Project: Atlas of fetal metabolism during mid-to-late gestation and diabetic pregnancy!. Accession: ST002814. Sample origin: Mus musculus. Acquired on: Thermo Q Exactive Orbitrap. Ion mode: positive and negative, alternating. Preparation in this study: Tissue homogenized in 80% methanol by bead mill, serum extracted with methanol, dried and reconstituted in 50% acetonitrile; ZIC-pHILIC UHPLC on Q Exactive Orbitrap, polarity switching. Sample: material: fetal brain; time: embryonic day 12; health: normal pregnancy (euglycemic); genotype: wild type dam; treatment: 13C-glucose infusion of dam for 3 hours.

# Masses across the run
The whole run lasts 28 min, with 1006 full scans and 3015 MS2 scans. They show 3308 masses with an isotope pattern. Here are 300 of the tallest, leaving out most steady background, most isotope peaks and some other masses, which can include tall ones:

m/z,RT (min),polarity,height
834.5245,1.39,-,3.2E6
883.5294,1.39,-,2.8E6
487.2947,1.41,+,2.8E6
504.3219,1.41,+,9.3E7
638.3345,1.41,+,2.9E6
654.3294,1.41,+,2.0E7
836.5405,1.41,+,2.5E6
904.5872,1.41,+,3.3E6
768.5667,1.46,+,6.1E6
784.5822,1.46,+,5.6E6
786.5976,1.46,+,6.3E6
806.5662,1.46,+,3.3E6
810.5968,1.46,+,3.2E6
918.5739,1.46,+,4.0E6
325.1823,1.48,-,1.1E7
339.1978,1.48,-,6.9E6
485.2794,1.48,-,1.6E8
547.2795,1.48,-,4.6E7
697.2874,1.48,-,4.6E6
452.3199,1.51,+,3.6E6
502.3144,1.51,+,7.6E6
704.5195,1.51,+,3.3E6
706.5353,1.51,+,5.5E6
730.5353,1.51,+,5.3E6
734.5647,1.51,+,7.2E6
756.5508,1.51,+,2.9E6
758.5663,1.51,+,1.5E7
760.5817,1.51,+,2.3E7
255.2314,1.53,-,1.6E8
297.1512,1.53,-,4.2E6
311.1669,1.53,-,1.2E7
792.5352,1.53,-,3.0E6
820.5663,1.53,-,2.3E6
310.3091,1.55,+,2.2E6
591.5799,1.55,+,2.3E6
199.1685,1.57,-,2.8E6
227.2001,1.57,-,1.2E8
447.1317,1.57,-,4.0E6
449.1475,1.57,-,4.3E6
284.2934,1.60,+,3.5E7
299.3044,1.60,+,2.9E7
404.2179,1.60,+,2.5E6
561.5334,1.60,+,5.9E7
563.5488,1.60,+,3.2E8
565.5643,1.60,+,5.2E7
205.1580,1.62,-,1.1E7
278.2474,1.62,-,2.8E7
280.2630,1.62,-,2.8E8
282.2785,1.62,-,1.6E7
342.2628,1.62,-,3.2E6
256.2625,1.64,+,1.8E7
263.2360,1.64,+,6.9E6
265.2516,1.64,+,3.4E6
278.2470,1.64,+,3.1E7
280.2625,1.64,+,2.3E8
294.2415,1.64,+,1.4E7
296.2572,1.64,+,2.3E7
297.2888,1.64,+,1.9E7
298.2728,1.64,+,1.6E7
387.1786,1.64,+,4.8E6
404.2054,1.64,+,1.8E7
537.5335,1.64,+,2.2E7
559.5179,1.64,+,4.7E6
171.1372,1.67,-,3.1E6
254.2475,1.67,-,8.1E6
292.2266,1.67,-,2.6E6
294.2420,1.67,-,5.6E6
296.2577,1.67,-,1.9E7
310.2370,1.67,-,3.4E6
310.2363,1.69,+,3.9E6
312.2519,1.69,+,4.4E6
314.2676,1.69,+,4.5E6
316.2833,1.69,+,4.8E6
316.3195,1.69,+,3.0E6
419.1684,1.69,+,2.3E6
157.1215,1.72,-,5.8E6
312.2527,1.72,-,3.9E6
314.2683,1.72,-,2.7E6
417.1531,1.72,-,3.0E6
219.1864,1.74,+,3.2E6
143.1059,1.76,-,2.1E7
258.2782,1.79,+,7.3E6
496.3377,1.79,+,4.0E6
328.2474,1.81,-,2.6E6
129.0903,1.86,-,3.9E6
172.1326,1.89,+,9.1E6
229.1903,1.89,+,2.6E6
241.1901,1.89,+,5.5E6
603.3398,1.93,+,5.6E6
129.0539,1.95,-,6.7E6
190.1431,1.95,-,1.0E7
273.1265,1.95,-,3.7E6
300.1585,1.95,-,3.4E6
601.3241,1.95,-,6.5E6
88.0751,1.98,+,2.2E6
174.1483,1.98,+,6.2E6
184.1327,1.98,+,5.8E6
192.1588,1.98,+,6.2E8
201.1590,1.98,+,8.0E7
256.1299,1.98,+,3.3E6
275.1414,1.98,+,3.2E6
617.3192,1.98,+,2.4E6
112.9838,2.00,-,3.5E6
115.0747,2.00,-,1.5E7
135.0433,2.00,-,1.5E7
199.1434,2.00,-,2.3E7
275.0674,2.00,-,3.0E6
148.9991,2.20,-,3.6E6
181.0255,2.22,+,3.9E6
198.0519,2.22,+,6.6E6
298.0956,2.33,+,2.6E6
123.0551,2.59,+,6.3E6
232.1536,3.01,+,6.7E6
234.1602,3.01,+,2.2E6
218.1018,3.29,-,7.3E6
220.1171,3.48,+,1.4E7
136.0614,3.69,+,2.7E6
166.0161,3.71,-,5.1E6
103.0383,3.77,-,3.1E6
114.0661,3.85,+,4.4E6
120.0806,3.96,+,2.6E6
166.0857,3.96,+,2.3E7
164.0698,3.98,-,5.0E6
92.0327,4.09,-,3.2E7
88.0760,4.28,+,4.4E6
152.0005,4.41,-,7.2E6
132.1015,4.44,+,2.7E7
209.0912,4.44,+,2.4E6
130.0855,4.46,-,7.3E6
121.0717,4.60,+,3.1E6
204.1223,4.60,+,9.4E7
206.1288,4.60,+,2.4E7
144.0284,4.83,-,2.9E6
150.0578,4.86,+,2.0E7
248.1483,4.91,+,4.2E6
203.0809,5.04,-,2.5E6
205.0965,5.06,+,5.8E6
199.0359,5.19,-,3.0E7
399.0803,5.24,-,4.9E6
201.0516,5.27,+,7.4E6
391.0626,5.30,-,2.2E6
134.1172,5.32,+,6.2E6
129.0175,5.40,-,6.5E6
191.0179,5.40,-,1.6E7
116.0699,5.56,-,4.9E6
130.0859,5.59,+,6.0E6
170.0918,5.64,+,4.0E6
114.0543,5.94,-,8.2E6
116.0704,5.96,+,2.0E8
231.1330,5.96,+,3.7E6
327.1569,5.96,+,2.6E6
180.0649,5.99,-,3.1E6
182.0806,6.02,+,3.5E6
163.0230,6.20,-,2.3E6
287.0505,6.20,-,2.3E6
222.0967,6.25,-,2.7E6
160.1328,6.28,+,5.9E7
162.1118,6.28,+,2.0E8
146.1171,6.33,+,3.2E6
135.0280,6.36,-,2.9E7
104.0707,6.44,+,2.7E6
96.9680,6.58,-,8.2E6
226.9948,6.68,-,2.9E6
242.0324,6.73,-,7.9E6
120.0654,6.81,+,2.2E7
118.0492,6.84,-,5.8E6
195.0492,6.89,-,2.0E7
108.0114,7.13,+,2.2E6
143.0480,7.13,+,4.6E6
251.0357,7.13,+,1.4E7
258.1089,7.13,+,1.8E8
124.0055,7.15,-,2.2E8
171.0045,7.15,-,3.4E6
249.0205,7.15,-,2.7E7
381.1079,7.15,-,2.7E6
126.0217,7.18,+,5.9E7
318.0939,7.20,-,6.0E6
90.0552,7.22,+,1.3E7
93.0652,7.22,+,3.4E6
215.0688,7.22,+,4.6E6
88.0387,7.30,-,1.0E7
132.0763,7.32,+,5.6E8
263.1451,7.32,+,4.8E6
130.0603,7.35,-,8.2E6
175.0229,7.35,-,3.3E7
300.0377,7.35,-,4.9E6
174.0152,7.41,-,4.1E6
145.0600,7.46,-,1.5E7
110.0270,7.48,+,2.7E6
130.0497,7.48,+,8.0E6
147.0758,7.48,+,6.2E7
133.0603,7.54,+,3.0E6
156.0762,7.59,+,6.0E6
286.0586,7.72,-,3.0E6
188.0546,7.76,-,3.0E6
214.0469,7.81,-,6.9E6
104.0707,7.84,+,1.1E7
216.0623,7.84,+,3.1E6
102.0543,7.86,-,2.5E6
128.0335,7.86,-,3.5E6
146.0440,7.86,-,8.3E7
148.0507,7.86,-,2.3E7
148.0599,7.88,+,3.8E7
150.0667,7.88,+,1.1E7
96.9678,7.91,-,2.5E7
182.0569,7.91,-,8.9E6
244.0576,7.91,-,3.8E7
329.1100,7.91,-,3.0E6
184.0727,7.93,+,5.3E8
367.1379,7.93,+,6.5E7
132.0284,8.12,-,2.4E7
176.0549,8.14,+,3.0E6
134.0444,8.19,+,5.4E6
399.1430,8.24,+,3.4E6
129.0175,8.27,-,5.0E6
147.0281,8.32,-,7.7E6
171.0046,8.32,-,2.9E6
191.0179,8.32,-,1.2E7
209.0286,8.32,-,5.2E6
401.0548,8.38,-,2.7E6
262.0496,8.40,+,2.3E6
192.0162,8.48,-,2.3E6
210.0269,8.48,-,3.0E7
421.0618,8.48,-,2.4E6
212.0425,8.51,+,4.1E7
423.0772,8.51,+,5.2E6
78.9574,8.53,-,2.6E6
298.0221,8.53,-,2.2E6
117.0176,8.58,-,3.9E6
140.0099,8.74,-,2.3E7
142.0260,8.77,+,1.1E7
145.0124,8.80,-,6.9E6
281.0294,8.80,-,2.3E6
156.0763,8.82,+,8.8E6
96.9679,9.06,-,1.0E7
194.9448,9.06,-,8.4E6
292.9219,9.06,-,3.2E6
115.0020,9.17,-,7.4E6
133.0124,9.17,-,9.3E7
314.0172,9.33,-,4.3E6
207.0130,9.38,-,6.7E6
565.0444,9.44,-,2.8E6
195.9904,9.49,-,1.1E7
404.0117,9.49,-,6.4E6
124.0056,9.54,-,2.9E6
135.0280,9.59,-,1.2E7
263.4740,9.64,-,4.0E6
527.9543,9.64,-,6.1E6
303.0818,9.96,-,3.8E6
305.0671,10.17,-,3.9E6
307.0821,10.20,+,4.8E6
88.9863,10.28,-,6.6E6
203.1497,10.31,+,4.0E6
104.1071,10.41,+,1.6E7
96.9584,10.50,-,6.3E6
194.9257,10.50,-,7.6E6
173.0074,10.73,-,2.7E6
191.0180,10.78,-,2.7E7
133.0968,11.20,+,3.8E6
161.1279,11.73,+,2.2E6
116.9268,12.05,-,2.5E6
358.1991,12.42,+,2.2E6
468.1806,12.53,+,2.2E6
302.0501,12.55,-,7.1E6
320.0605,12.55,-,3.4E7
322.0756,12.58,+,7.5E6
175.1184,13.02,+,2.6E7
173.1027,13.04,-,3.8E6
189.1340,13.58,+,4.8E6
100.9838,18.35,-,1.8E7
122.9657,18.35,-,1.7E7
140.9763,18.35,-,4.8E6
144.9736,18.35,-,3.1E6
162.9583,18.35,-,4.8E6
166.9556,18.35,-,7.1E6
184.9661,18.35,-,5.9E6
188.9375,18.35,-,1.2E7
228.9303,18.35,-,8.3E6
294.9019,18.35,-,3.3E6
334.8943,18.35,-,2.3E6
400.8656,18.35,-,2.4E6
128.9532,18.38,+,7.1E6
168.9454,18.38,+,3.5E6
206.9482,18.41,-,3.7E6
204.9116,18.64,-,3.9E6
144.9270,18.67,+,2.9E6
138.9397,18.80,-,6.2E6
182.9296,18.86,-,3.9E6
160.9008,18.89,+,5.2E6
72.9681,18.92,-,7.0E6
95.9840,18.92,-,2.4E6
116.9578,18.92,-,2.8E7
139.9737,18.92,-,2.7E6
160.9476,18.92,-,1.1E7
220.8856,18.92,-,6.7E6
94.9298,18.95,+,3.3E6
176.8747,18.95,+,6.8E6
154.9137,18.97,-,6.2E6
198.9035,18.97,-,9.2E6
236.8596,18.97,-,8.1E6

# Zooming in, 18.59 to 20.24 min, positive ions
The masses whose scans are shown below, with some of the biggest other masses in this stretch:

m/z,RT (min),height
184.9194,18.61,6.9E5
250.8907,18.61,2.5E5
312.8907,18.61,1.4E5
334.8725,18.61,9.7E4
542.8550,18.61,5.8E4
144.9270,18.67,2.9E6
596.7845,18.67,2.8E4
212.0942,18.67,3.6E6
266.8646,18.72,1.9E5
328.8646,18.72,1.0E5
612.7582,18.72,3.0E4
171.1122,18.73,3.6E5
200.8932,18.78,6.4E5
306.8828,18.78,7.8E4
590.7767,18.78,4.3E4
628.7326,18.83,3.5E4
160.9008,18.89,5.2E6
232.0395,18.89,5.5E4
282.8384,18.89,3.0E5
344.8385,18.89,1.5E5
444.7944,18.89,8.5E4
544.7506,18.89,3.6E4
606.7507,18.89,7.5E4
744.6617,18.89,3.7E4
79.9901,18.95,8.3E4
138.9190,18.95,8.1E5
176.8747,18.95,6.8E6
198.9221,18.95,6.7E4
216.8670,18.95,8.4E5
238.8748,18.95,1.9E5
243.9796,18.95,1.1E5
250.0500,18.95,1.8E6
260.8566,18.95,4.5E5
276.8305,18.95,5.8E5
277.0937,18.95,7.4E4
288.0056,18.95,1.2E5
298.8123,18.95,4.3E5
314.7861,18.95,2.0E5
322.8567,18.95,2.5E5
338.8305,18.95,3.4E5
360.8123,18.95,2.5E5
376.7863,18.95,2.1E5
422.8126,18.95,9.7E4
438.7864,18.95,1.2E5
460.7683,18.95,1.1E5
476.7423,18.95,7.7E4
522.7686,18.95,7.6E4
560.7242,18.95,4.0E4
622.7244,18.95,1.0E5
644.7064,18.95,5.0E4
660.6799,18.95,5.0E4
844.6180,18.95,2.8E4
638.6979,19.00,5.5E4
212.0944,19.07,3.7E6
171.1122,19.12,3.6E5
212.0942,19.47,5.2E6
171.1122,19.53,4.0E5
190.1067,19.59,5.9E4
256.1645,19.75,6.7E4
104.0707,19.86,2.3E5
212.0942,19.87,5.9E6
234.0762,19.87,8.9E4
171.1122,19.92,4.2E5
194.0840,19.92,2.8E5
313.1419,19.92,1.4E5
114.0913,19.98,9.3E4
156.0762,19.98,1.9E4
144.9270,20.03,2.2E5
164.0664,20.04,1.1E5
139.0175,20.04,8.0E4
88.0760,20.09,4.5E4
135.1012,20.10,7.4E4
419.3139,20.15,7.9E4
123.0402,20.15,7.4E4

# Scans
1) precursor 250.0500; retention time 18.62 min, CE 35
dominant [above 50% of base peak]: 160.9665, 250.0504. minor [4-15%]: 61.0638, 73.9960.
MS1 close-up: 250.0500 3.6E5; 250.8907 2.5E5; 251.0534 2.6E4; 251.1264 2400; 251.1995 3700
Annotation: Composition C7H17KNO4S+; not identified further. Another ion of the same compound would help confirm this. (p = 0.96).
Annotated peaks:
  250.0504 = precursor
  160.9665 = C3H6KO3S+ (loss of C4H11NO)
  61.0638 = C3H9O+ (loss of C4H8KNO3S)

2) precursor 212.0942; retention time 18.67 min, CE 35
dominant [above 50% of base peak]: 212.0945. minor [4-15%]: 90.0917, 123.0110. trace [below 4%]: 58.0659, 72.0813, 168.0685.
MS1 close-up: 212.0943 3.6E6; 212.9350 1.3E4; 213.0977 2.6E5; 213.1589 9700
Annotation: Composition C7H18NO4S+; not identified further. (p = 1.00). Likely class: Organic sulfonic acids and derivatives.
Annotated peaks:
  212.0945 = precursor
  168.0685 = C5H14NO3S+ (loss of C2H4O)
  123.0110 = C3H7O3S+ (loss of C4H11NO)
  90.0917 = C4H12NO+ (loss of C3H6O3S)
  72.0813 = C4H10N+ (loss of C3H8O4S)
  58.0659 = C3H8N+ (loss of C4H10O4S)

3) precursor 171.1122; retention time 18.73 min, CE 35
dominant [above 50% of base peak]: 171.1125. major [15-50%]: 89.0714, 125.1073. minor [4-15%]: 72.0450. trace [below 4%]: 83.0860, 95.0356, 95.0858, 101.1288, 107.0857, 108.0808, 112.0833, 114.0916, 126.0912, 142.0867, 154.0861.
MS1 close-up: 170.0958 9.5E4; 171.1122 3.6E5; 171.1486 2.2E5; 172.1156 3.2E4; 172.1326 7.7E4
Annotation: Composition C8H15N2O2+; not identified further. (p = 0.99).
Annotated peaks:
  171.1125 = precursor
  154.0861 = C8H12NO2+ (loss of NH3)
  126.0912 = C7H12NO+ (loss of CH3NO)
  125.1073 = C7H13N2+ (loss of CH2O2)
  114.0916 = C6H12NO+ (loss of C2H3NO)
  108.0808 = C7H10N+ (loss of CH5NO2)
  89.0714 = C3H9N2O+ (loss of C5H6O)
  83.0860 = C6H11+ (loss of C2H4N2O2)
  72.0450 = C3H6NO+ (loss of C5H9NO)
Possible structures for C8H14N2O2 [M+H]+ (probability):
  1,5-diazecane-2,6-dione, O=C1CCCCNC(=O)CCN1: 10%
  other: 90%

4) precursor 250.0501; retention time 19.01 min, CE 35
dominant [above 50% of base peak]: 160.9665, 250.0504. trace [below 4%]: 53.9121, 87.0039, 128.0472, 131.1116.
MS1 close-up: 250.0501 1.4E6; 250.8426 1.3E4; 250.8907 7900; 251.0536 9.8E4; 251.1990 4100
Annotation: Composition C7H17KNO4S+; not identified further. Another ion of the same compound would help confirm this. (p = 0.95).
Annotated peaks:
  250.0504 = precursor
  160.9665 = C3H6KO3S+ (loss of C4H11NO)

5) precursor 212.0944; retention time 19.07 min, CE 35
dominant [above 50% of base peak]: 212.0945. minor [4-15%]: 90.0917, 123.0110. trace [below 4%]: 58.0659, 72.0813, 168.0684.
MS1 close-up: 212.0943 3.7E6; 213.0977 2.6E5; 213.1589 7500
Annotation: Composition C7H18NO4S+; not identified further. (p = 1.00). Likely class: Organic sulfonic acids and derivatives.
Annotated peaks:
  212.0945 = precursor
  168.0684 = C5H14NO3S+ (loss of C2H4O)
  123.0110 = C3H7O3S+ (loss of C4H11NO)
  90.0917 = C4H12NO+ (loss of C3H6O3S)
  72.0813 = C4H10N+ (loss of C3H8O4S)
  58.0659 = C3H8N+ (loss of C4H10O4S)

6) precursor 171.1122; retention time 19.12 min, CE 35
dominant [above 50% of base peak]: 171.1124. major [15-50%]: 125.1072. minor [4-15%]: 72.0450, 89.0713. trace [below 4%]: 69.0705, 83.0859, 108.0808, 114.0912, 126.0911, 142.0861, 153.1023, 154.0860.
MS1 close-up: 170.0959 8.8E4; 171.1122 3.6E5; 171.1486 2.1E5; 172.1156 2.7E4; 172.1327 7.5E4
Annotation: Composition C8H15N2O2+; not identified further. (p = 0.99).
Annotated peaks:
  171.1124 = precursor
  154.0860 = C8H12NO2+ (loss of NH3)
  153.1023 = C8H13N2O+ (loss of H2O)
  126.0911 = C7H12NO+ (loss of CH3NO)
  125.1072 = C7H13N2+ (loss of CH2O2)
  114.0912 = C6H12NO+ (loss of C2H3NO)
  108.0808 = C7H10N+ (loss of CH5NO2)
  89.0713 = C3H9N2O+ (loss of C5H6O)
  83.0859 = C6H11+ (loss of C2H4N2O2)
  72.0450 = C3H6NO+ (loss of C5H9NO)
Possible structures for C8H14N2O2 [M+H]+ (probability):
  1,5-diazecane-2,6-dione, O=C1CCCCNC(=O)CCN1: 10%
  other: 90%

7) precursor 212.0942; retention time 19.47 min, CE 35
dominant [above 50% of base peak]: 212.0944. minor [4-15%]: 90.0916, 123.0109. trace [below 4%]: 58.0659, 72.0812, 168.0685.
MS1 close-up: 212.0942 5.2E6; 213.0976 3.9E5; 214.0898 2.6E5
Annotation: Composition C7H18NO4S+; not identified further. (p = 1.00). Likely class: Organic sulfonic acids and derivatives.
Annotated peaks:
  212.0944 = precursor
  168.0685 = C5H14NO3S+ (loss of C2H4O)
  123.0109 = C3H7O3S+ (loss of C4H11NO)
  90.0916 = C4H12NO+ (loss of C3H6O3S)
  72.0812 = C4H10N+ (loss of C3H8O4S)
  58.0659 = C3H8N+ (loss of C4H10O4S)

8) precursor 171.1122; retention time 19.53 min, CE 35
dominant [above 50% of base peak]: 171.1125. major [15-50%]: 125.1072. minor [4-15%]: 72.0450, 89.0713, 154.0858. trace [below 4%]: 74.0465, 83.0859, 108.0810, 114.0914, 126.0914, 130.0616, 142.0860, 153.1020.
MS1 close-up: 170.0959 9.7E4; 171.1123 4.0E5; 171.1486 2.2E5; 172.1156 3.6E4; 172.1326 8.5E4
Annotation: Composition C8H15N2O2+; not identified further. (p = 0.99).
Annotated peaks:
  171.1125 = precursor
  154.0858 = C8H12NO2+ (loss of NH3)
  153.1020 = C8H13N2O+ (loss of H2O)
  142.0860 = C7H12NO2+ (loss of CH3N)
  126.0914 = C7H12NO+ (loss of CH3NO)
  125.1072 = C7H13N2+ (loss of CH2O2)
  114.0914 = C6H12NO+ (loss of C2H3NO)
  89.0713 = C3H9N2O+ (loss of C5H6O)
  83.0859 = C6H11+ (loss of C2H4N2O2)
  72.0450 = C3H6NO+ (loss of C5H9NO)
Possible structures for C8H14N2O2 [M+H]+ (probability):
  1,5-diazecane-2,6-dione, O=C1CCCCNC(=O)CCN1: 10%
  other: 90%

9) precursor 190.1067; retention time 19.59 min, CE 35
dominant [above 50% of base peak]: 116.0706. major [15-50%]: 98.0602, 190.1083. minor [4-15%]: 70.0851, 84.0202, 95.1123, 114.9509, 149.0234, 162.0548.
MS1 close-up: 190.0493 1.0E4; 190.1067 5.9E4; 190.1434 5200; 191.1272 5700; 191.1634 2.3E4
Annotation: Composition C8H16NO4+; not identified further. (p = 1.00). Likely class: Carboxylic acids and derivatives.
Annotated peaks:
  190.1083 = precursor
  116.0706 = C5H10NO2+ (loss of C3H6O2)
  98.0602 = C5H8NO+ (loss of C3H8O3)

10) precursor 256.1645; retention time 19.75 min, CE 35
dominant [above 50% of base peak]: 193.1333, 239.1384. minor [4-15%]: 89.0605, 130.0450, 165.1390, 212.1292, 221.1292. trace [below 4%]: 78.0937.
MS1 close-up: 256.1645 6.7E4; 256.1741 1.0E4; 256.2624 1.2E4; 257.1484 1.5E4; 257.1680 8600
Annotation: C12H22N3O3+; most likely C12H18N2O3 as [M+NH4]+. No structure assigned. (p = 0.94).
Annotated peaks:
  239.1384 = C12H19N2O3+ (loss of NH3)
  221.1292 = C12H17N2O2+ (loss of H2O + NH3)
  212.1292 = C11H18NO3+ (loss of CH4N2)
  193.1333 = C11H17N2O+ (loss of CH5NO2)
  165.1390 = C10H17N2+ (loss of C2H5NO3)

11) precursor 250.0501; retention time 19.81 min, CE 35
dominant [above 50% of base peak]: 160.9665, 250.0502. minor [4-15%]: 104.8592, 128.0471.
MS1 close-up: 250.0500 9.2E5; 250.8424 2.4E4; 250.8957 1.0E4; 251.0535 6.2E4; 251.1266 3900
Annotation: Composition C7H17KNO4S+; not identified further. Another ion of the same compound would help confirm this. (p = 0.97).
Annotated peaks:
  250.0502 = precursor
  160.9665 = C3H6KO3S+ (loss of C4H11NO)
  128.0471 = C4H11KNO+ (loss of C3H6O3S)

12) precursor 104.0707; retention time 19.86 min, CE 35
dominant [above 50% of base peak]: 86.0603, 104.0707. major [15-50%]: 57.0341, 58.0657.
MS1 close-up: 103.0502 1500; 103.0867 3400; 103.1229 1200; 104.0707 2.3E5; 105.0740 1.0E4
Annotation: [M+H]+ of C4H9NO2; best candidate, uncertain: 3-aminoisobutanoic acid, CC(CN)C(=O)O. (p = 0.62).
Annotated peaks:
  104.0707 = precursor
  86.0603 = C4H8NO+ (loss of H2O)
  58.0657 = C3H8N+ (loss of CH2O2)
  57.0341 = C3H5O+ (loss of CH5NO)
Possible structures for C4H9NO2 [M+H]+ (probability):
  3-aminoisobutanoic acid, CC(CN)C(=O)O: 62%
  other: 38%

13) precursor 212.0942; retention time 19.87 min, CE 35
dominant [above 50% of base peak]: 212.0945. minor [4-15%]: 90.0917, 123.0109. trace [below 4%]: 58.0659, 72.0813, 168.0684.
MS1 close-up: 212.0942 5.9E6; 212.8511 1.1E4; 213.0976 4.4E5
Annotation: Composition C7H18NO4S+; not identified further. (p = 1.00). Likely class: Organic sulfonic acids and derivatives.
Annotated peaks:
  212.0945 = precursor
  168.0684 = C5H14NO3S+ (loss of C2H4O)
  123.0109 = C3H7O3S+ (loss of C4H11NO)
  90.0917 = C4H12NO+ (loss of C3H6O3S)
  72.0813 = C4H10N+ (loss of C3H8O4S)
  58.0659 = C3H8N+ (loss of C4H10O4S)

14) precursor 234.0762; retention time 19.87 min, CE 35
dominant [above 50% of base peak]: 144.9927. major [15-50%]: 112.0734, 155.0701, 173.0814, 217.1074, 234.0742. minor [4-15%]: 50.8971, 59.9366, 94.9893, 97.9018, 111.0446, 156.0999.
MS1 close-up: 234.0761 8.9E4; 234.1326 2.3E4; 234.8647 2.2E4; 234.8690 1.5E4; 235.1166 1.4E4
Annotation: [M+Na]+ of C7H17NO4S; best candidate, uncertain: C[N+](C)(CCO)CCCS(=O)(=O)[O-]. (p = 0.58). Likely class: Organic sulfonic acids and derivatives.
Annotated peaks:
  156.0999 = C6H15NNaO2+ (loss of CH2O2S)
  144.9927 = C3H6NaO3S+ (loss of C4H11NO)
  112.0734 = C4H11NNaO+ (loss of C3H6O3S)
  111.0446 = C6H7O2+
Possible structures for C7H17NO4S [M+Na]+ (probability):
  C[N+](C)(CCO)CCCS(=O)(=O)[O-]: 58%
  other: 42%

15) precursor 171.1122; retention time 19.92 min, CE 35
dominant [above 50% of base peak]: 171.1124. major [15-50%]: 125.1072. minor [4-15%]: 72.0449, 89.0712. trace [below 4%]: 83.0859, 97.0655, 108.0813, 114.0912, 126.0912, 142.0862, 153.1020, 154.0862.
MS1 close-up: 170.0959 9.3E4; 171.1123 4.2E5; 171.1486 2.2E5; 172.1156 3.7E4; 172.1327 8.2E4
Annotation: Composition C8H15N2O2+; not identified further. (p = 0.99).
Annotated peaks:
  171.1124 = precursor
  154.0862 = C8H12NO2+ (loss of NH3)
  153.1020 = C8H13N2O+ (loss of H2O)
  142.0862 = C7H12NO2+ (loss of CH3N)
  126.0912 = C7H12NO+ (loss of CH3NO)
  125.1072 = C7H13N2+ (loss of CH2O2)
  114.0912 = C6H12NO+ (loss of C2H3NO)
  89.0712 = C3H9N2O+ (loss of C5H6O)
  83.0859 = C6H11+ (loss of C2H4N2O2)
  72.0449 = C3H6NO+ (loss of C5H9NO)
Possible structures for C8H14N2O2 [M+H]+ (probability):
  1,5-diazecane-2,6-dione, O=C1CCCCNC(=O)CCN1: 10%
  other: 90%

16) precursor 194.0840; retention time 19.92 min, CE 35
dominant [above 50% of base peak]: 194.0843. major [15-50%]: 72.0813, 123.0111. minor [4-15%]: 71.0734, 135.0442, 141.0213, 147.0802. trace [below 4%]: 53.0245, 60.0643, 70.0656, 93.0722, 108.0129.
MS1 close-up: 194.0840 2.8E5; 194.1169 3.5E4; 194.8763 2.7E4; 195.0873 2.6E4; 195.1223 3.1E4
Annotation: Ion formula probably C7H16NO3S+. (p = 0.77).
Annotated peaks:
  194.0843 = precursor
  123.0111 = C3H7O3S+ (loss of C4H9N)
  72.0813 = C4H10N+ (loss of C3H6O3S)
  70.0656 = C4H8N+ (loss of C3H8O3S)

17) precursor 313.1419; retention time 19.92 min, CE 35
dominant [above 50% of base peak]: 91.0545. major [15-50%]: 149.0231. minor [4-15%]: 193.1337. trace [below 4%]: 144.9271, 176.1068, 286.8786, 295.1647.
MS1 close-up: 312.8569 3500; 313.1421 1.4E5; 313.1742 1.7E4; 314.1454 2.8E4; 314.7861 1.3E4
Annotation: Likely Benzyl butyl phthalate, CCCCOC(=O)c1ccccc1C(=O)OCc1ccccc1 or a close isomer (C19H20O4, [M+H]+). (p = 0.86). Likely class: Benzene and substituted derivatives.
Annotated peaks:
  149.0231 = C8H5O3+ (loss of C11H16O)
  91.0545 = C7H7+

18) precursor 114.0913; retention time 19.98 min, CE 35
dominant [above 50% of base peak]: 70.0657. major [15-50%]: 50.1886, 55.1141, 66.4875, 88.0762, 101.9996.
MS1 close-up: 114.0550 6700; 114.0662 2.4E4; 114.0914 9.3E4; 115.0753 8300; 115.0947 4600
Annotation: C6H12NO+; most likely C6H11NO as [M+H]+. No structure assigned. (p = 0.77).
Annotated peaks:
  88.0762 = C4H10NO+ (loss of C2H2)
  70.0657 = C4H8N+ (loss of C2H4O)
Possible structures for C6H11NO [M+H]+ (probability):
  2,4,5-trimethyl-2,5-dihydro-1,3-oxazole, CC1=NC(C)OC1C: 14%
  other: 86%

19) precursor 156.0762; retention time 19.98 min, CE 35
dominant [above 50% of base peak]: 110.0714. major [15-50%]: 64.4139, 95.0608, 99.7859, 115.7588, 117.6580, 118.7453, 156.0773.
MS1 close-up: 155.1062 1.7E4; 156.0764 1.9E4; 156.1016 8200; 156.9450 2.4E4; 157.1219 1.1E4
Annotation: Likely histidine, NC(Cc1c[nH]cn1)C(=O)O or a close isomer (C6H9N3O2, [M+H]+). (p = 0.77) Likely class: Carboxylic acids and derivatives. The spectrum may be mixed.
Annotated peaks:
  156.0773 = precursor
  110.0714 = C5H8N3+ (loss of CH2O2)
  95.0608 = C5H7N2+ (loss of CH3NO2)
Possible structures for C6H9N3O2 [M+H]+ (probability):
  histidine, NC(Cc1c[nH]cn1)C(=O)O: 37%
  NC(Cc1cn2n1C2)C(=O)O: 3%
  2-amino-3-(4H-pyrazol-3-yl)propanoic acid, NC(CC1=NN=CC1)C(=O)O: 3%
  other: 57%

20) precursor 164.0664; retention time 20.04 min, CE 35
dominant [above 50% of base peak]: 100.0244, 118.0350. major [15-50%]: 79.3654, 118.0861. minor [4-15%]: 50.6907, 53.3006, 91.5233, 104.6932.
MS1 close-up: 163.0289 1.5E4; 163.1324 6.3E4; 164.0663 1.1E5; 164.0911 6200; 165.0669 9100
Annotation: Reads as magnesium adduct ion (MgC6H10N3O+). A better scan would help confirm this. (p = 0.88)

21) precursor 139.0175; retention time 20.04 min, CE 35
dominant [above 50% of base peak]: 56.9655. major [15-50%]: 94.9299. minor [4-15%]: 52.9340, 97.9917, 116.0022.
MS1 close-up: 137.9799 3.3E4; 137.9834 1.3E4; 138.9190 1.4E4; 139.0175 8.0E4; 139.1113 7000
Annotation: Reads as inorganic or metal-containing ion. (p = 0.80)

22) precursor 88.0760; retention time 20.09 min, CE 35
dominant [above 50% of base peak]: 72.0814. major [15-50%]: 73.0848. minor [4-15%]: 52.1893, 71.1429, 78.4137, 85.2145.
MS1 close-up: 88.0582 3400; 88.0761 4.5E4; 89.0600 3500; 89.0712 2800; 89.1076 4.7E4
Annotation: Composition C4H10NO+; not identified further.

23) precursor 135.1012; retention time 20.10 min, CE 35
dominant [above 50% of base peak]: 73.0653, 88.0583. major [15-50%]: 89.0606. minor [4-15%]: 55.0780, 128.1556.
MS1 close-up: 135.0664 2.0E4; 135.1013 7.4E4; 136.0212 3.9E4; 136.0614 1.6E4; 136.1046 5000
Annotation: Composition C6H15O3+; not identified further. A better scan would help confirm this. Much of the strong signal is not assigned to this ion.

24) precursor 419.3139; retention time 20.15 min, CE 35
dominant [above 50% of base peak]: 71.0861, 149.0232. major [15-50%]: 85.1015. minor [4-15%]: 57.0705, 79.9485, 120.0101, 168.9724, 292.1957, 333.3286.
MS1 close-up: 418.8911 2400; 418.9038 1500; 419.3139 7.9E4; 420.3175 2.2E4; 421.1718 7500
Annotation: C26H43O4+; most likely C26H42O4 as [M+H]+. No structure assigned. (p = 0.97). Likely class: Benzene and substituted derivatives.
Annotated peaks:
  149.0232 = C8H5O3+
  85.1015 = C6H13+
  71.0861 = C5H11+
  57.0705 = C4H9+

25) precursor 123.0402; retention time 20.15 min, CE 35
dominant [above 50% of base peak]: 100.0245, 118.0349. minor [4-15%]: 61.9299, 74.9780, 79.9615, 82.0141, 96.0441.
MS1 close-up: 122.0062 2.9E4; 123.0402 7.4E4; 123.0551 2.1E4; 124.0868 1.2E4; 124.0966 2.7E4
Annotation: Reads as magnesium adduct ion (MgC4H7N2O+). (p = 0.89)

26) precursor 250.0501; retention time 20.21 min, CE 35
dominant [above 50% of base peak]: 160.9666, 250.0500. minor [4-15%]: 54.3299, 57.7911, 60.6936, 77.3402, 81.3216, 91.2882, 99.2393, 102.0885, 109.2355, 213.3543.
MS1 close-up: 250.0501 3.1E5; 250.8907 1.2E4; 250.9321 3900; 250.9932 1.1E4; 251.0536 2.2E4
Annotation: Composition C7H17KNO4S+; not identified further. Another ion of the same compound would help confirm this.

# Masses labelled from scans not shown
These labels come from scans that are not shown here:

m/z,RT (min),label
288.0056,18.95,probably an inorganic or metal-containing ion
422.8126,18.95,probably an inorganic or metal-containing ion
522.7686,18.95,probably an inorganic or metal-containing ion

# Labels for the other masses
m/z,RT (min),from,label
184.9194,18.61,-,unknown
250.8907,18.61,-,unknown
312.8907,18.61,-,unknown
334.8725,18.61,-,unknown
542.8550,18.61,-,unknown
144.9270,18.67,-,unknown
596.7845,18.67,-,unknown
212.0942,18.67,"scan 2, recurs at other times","C7H18NO4S+ (perhaps background, or a peak's tail)"
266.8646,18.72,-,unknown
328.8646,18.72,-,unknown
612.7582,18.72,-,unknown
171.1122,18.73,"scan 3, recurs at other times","C8H15N2O2+ (perhaps background, or a peak's tail)"
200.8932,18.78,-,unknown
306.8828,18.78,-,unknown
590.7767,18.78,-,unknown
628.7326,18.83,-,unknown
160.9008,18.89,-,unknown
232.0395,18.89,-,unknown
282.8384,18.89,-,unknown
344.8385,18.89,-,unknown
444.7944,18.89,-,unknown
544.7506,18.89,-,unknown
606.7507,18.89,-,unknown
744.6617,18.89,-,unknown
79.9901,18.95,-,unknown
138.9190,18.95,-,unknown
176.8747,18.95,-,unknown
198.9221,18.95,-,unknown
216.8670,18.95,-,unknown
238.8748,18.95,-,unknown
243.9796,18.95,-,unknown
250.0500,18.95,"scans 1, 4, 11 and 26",probably C7H17KNO4S+
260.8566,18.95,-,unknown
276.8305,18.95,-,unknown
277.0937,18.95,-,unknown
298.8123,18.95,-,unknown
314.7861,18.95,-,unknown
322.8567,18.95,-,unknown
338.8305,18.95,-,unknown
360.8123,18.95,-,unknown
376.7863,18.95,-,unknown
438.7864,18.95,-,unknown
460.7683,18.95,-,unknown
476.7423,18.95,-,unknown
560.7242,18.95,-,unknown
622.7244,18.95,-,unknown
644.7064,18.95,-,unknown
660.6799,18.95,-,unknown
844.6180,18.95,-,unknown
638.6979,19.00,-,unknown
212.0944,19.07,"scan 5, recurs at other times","C7H18NO4S+ (perhaps background, or a peak's tail)"
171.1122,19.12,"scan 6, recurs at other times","C8H15N2O2+ (perhaps background, or a peak's tail)"
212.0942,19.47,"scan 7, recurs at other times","C7H18NO4S+ (perhaps background, or a peak's tail)"
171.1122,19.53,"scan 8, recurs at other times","C8H15N2O2+ (perhaps background, or a peak's tail)"
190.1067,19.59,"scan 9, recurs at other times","C8H16NO4+ (perhaps background, or a peak's tail)"
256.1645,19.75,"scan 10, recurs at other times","probably C12H18N2O3 [M+NH4]+ (perhaps background, or a peak's tail)"
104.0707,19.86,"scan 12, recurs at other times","tentatively 3-aminoisobutanoic acid, C4H9NO2 [M+H]+ (perhaps background, or a peak's tail)"
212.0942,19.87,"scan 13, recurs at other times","C7H18NO4S+ (perhaps background, or a peak's tail)"
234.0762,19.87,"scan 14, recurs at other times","tentatively C[N+](C)(CCO)CCCS(=O)(=O)[O-], C7H17NO4S [M+Na]+, usually a lab contaminant (perhaps background, or a peak's tail)"
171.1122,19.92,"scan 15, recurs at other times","C8H15N2O2+ (perhaps background, or a peak's tail)"
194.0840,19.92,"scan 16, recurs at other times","tentatively C7H16NO3S+ (perhaps background, or a peak's tail)"
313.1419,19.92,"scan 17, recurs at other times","likely Benzyl butyl phthalate or an isomer, C19H20O4 [M+H]+, usually a lab contaminant (perhaps background, or a peak's tail)"
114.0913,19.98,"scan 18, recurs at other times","probably C6H11NO [M+H]+ (perhaps background, or a peak's tail)"
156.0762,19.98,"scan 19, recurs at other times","likely histidine or an isomer, C6H9N3O2 [M+H]+ (the spectrum may be mixed) (perhaps background, or a peak's tail)"
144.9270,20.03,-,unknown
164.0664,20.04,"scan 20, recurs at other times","probably a magnesium adduct ion (perhaps background, or a peak's tail)"
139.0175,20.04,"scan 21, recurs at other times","probably an inorganic or metal-containing ion (perhaps background, or a peak's tail)"
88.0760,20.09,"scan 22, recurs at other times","probably C4H10NO+ (perhaps background, or a peak's tail)"
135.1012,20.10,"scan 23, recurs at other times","probably C6H15O3+ (the spectrum may be mixed) (perhaps background, or a peak's tail)"
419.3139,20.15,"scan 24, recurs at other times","probably C26H42O4 [M+H]+ (perhaps background, or a peak's tail)"
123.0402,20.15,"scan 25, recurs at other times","probably a magnesium adduct ion (perhaps background, or a peak's tail)"